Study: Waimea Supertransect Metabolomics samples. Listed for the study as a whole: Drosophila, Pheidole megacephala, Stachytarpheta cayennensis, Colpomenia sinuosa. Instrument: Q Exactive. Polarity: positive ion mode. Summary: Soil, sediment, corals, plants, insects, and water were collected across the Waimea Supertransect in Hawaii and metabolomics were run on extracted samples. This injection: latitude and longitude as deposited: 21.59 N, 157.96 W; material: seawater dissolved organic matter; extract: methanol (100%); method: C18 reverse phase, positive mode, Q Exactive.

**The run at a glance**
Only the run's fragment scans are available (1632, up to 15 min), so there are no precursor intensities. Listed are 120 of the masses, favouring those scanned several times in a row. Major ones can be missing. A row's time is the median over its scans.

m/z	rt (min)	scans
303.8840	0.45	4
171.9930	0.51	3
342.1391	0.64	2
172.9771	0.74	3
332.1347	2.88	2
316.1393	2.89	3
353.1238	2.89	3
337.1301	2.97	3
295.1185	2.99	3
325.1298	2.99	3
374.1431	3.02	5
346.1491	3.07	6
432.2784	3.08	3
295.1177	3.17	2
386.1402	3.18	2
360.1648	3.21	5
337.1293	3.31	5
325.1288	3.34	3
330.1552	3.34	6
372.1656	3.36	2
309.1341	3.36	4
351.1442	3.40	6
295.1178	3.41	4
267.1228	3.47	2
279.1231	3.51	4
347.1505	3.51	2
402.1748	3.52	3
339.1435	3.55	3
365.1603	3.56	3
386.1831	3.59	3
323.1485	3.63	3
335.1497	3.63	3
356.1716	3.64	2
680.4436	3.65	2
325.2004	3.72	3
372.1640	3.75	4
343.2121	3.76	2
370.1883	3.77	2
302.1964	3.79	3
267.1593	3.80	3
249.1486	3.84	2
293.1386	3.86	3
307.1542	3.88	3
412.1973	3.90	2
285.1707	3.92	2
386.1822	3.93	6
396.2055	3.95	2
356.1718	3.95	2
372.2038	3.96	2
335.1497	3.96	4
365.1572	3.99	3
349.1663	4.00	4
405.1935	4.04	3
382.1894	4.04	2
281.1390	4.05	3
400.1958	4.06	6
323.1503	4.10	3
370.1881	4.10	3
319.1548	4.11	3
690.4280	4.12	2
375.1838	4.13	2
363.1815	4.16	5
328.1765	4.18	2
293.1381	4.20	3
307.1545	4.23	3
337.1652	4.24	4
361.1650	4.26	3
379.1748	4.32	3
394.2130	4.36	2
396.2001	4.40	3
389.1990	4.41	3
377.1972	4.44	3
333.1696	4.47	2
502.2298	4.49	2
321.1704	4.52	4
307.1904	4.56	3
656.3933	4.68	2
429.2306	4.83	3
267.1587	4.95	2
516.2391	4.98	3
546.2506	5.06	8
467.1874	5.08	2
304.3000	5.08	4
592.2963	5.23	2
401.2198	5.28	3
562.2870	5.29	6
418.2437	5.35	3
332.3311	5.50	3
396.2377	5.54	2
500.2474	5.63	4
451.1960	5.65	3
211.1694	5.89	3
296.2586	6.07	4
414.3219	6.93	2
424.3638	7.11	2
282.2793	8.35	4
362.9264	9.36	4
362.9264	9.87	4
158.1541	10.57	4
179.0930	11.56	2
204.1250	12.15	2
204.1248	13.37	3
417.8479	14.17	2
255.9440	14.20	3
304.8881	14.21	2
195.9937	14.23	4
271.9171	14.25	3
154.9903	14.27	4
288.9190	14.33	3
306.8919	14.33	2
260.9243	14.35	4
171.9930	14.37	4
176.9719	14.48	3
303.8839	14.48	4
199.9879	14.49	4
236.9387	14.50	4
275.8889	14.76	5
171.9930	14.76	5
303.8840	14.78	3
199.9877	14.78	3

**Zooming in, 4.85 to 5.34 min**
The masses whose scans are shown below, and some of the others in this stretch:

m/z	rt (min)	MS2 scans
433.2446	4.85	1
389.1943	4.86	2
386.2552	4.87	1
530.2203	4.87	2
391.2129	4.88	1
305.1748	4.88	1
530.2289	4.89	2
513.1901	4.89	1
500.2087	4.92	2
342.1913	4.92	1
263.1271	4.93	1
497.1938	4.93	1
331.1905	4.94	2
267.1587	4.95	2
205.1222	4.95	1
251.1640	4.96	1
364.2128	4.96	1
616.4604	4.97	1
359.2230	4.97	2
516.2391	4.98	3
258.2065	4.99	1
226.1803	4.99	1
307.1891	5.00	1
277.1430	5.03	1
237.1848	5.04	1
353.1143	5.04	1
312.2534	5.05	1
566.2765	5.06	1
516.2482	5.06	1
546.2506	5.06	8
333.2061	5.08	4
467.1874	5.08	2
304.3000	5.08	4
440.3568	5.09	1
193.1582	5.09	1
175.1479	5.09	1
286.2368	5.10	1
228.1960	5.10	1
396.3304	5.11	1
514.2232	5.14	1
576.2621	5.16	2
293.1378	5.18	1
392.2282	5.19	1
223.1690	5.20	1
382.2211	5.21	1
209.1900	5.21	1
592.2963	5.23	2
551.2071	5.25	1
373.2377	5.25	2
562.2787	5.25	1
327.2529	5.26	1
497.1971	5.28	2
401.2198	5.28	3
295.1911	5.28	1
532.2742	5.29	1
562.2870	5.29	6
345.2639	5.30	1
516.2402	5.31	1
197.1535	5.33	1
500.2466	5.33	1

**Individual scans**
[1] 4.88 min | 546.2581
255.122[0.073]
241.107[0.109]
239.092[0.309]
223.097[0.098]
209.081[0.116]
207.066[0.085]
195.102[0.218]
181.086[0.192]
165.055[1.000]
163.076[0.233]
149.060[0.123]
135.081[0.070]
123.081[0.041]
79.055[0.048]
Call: Ranked ion formulas (unconfirmed): C22H44NO12S+ 0.08.

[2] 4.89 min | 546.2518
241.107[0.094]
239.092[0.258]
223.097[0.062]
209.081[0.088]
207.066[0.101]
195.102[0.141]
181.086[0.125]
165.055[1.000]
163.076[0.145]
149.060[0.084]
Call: Ranked ion formulas (unconfirmed): C29H40NO7S+ 0.21.

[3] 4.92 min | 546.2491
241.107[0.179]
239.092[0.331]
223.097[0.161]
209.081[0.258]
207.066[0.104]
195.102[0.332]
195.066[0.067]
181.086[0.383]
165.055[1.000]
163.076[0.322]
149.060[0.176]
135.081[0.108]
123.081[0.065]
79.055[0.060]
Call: Ranked ion formulas (unconfirmed): C32H36NO7+ 0.49. Low-mass fragments fit 79.055 C6H7+.

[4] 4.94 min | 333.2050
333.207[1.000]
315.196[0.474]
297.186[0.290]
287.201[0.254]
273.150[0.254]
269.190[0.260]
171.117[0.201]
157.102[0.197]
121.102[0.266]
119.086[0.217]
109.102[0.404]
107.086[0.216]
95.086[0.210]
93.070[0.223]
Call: Tentative composition C20H29O4+. Confidence 0.84.

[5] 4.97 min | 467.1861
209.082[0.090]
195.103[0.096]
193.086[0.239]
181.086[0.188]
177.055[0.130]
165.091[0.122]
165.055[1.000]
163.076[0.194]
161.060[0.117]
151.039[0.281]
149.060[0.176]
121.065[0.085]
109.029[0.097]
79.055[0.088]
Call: Ranked ion formulas (unconfirmed): C30H27O5+ 0.64. If right, neutral C30H26O5, [M+H]+. Low-mass fragments fit 109.029 C6H5O2+, 79.055 C6H7+.

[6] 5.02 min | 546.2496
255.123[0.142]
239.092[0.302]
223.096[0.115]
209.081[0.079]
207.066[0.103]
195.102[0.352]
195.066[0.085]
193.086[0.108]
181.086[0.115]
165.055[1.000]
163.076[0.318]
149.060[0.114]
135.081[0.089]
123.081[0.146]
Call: Ranked ion formulas (unconfirmed): C32H36NO7+ 0.49.

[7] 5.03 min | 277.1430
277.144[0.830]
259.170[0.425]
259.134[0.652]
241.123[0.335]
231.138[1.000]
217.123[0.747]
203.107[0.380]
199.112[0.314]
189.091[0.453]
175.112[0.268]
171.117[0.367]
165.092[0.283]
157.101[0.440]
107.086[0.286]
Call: Ion formula C14H22NaO4+; adduct and structure open. This ion alone may not settle the call. Confidence 0.90.

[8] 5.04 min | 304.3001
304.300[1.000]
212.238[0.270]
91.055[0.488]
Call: Tentatively Benzododecinium, CCCCCCCCCCCC[N+](C)(C)Cc1ccccc1 or a related isomer (C21H38N, [M]+). Confidence 0.60. Likely class: Benzene and substituted derivatives.

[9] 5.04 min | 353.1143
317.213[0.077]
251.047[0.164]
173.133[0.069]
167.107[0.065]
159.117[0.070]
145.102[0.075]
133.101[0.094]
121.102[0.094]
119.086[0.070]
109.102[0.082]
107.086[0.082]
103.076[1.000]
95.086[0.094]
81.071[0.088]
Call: Tentative composition C17H22O6P+. Confidence 0.70. Likely class: Organic phosphoric acids and derivatives. This scan alone may not settle the call.
Structure candidates for C17H21O6P [M+H]+, most likely first: 12% COCCOCCOP(=O)(Oc1ccccc1)Oc1ccccc1 (in silico); 88% other

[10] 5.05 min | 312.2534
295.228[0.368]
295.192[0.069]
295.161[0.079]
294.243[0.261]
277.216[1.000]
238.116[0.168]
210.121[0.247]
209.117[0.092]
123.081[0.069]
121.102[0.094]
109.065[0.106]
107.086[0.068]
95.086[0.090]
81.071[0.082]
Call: Ion formula C18H34NO3+; adduct and structure open. Confidence 1.00.

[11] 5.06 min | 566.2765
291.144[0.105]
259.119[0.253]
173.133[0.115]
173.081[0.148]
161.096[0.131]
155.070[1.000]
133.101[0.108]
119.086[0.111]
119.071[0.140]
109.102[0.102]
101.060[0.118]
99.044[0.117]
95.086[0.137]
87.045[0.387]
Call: Ranked ion formulas (unconfirmed): C32H40NO8+ 0.30. Low-mass fragments fit 173.133 C13H17+, 119.071 C5H11O3+, 101.060 C5H9O2+, 95.086 C7H11+, 87.045 C4H7O2+.

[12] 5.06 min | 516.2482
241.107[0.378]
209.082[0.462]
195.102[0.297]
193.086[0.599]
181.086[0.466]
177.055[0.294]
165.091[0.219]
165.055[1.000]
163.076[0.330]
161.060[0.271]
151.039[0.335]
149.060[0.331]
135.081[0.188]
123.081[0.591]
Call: Ranked ion formulas (unconfirmed): C21H42NO11S+ 0.14.

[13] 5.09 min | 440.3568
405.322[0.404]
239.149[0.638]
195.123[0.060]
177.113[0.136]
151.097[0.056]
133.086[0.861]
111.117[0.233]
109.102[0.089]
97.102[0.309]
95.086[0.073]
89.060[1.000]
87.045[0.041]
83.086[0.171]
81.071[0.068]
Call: Likely formula C22H46O7 ([M+NH4]+, ion C22H50NO7+). Confidence 0.99.

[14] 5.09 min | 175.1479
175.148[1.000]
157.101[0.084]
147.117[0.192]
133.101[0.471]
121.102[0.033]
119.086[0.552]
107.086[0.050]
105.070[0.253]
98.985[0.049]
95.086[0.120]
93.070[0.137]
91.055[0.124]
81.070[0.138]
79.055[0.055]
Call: Ion formula C13H19+; adduct and structure open. Possibly formed in the source. Confidence 1.00.

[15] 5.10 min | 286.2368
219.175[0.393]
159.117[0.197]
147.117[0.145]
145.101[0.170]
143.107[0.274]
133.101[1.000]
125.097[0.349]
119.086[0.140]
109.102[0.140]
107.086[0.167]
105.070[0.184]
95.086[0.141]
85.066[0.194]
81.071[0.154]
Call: Tentative composition C16H32NO3+. Confidence 0.65.

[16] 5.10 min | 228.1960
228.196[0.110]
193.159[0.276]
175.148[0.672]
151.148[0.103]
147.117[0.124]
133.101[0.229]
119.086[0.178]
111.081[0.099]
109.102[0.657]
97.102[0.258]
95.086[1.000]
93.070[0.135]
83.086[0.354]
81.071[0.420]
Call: Ion formula C13H26NO2+; adduct and structure open. Confidence 1.00. Likely class: Fatty Acyls.

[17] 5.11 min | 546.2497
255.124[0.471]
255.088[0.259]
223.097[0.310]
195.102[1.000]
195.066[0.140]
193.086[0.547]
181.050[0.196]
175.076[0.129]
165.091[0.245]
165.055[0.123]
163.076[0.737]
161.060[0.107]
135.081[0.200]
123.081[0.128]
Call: Ranked ion formulas (unconfirmed): C32H36NO7+ 0.54. If right, neutral C32H35NO7, [M+H]+.

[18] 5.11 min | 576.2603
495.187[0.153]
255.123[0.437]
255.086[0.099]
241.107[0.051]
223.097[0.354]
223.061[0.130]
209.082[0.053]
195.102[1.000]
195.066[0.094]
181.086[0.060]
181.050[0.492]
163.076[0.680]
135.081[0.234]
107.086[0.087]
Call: Ranked ion formulas (unconfirmed): C33H38NO8+ 0.45. Low-mass fragments fit 107.086 C8H11+.

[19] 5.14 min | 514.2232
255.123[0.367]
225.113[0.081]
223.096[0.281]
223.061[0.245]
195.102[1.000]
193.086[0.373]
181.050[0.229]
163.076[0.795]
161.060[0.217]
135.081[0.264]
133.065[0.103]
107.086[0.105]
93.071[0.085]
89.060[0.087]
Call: Ranked ion formulas (unconfirmed): C31H32NO6+ 0.66; C19H36N3O13+ 0.14. Low-mass fragments fit 107.086 C8H11+, 93.071 C7H9+, 89.060 C4H9O2+.

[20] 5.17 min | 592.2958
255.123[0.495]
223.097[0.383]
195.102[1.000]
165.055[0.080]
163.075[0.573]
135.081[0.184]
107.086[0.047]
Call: Tentative composition C27H46NO13+. Confidence 0.51.

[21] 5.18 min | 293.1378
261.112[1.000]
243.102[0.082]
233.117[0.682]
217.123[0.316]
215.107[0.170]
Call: Ion formula C16H21O5+; adduct and structure open. Confidence 1.00.

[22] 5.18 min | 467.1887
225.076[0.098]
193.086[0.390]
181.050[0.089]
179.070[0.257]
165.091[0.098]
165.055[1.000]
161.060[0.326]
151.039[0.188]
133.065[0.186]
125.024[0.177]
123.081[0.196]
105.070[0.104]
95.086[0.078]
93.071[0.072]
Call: Ranked ion formulas (unconfirmed): C27H31O5S+ 0.18. Low-mass fragments fit 105.070 C8H9+, 95.086 C7H11+, 93.071 C7H9+.

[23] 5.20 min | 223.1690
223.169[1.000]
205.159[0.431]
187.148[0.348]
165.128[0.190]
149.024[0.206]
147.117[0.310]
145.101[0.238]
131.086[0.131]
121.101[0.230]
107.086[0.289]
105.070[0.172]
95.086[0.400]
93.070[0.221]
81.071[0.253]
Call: Ion formula C14H23O2+; adduct and structure open. Confidence 1.00.

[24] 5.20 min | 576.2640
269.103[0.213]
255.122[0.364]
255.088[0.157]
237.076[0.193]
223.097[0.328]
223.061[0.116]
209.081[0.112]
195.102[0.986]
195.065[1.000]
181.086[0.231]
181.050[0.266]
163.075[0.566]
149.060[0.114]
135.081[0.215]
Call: Ranked ion formulas (unconfirmed): C26H42NO13+ 0.43.

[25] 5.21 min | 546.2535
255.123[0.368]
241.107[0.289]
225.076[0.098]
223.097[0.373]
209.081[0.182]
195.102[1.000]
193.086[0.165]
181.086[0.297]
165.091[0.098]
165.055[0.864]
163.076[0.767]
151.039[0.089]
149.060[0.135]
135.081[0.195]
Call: Ranked ion formulas (unconfirmed): C25H40NO12+ 0.42.

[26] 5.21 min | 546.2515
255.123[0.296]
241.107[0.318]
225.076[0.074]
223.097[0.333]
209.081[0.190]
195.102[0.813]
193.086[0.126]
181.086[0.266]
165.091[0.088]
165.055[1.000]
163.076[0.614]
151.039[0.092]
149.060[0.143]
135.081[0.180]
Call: Ranked ion formulas (unconfirmed): C32H36NO7+ 0.09.

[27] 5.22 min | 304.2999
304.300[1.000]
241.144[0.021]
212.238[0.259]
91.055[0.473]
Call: Benzododecinium, CCCCCCCCCCCC[N+](C)(C)Cc1ccccc1 or a close isomer (C21H38N, [M]+). Confidence 0.97. Likely class: Benzene and substituted derivatives.

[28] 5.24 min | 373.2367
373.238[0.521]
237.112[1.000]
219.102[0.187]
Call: Ion formula C23H33O4+; adduct and structure open. Confidence 1.00.

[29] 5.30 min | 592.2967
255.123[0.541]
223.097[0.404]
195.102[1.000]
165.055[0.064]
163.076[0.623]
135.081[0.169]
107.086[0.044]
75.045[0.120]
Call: Tentative composition C27H46NO13+. Confidence 0.51.

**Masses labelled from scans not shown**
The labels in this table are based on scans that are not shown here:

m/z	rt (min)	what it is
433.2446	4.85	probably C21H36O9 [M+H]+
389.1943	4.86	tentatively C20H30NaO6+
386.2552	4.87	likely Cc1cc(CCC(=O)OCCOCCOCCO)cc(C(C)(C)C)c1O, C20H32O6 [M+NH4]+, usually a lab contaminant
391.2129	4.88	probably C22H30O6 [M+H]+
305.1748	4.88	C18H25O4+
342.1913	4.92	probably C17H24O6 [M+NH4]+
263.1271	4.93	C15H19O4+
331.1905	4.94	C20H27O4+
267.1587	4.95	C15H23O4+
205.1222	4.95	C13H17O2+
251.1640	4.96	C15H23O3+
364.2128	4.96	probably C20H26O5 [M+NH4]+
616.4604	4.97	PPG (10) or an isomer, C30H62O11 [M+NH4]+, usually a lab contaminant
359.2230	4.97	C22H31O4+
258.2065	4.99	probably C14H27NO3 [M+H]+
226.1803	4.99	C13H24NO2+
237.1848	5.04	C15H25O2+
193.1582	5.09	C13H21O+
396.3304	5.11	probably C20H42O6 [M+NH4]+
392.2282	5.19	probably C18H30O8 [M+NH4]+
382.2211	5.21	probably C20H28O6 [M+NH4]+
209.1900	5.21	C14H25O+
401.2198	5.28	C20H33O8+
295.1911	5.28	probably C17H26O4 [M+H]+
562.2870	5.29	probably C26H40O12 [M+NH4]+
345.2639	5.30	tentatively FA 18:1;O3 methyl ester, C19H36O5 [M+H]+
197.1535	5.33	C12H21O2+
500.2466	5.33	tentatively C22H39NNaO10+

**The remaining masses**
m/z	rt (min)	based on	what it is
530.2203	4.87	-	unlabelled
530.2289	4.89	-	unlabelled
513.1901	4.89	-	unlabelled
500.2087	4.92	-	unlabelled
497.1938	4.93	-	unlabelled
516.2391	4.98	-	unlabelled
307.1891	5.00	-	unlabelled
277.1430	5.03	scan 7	probably C14H22NaO4+
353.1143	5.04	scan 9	tentatively C17H22O6P+
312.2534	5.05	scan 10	C18H34NO3+
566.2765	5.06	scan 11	unlabelled
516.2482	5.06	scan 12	unlabelled
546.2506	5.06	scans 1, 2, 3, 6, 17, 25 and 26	unlabelled
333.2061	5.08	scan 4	tentatively C20H29O4+
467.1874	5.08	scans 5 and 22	unlabelled
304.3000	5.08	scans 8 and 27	Benzododecinium or an isomer, C21H38N [M]+, usually a lab contaminant
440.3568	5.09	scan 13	probably C22H46O7 [M+NH4]+
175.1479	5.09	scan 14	C13H19+
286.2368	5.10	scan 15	tentatively C16H32NO3+
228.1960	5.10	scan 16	C13H26NO2+
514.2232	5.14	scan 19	unlabelled
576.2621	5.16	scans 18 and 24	unlabelled
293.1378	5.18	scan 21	C16H21O5+
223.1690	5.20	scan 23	C14H23O2+
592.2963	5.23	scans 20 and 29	tentatively C27H46NO13+
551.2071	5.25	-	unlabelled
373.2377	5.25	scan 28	C23H33O4+
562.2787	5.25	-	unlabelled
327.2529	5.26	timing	probably [M+H-H2O]+ of the molecule that gives 345.2639 (tentatively FA 18:1;O3 methyl ester)
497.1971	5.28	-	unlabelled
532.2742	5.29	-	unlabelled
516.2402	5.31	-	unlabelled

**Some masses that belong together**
- At 5.30 min, 2 masses probably come from one molecule, tentatively FA 18:1;O3 methyl ester (C19H36O5): 345.2639 [M+H]+ and 327.2529 [M+H-H2O]+.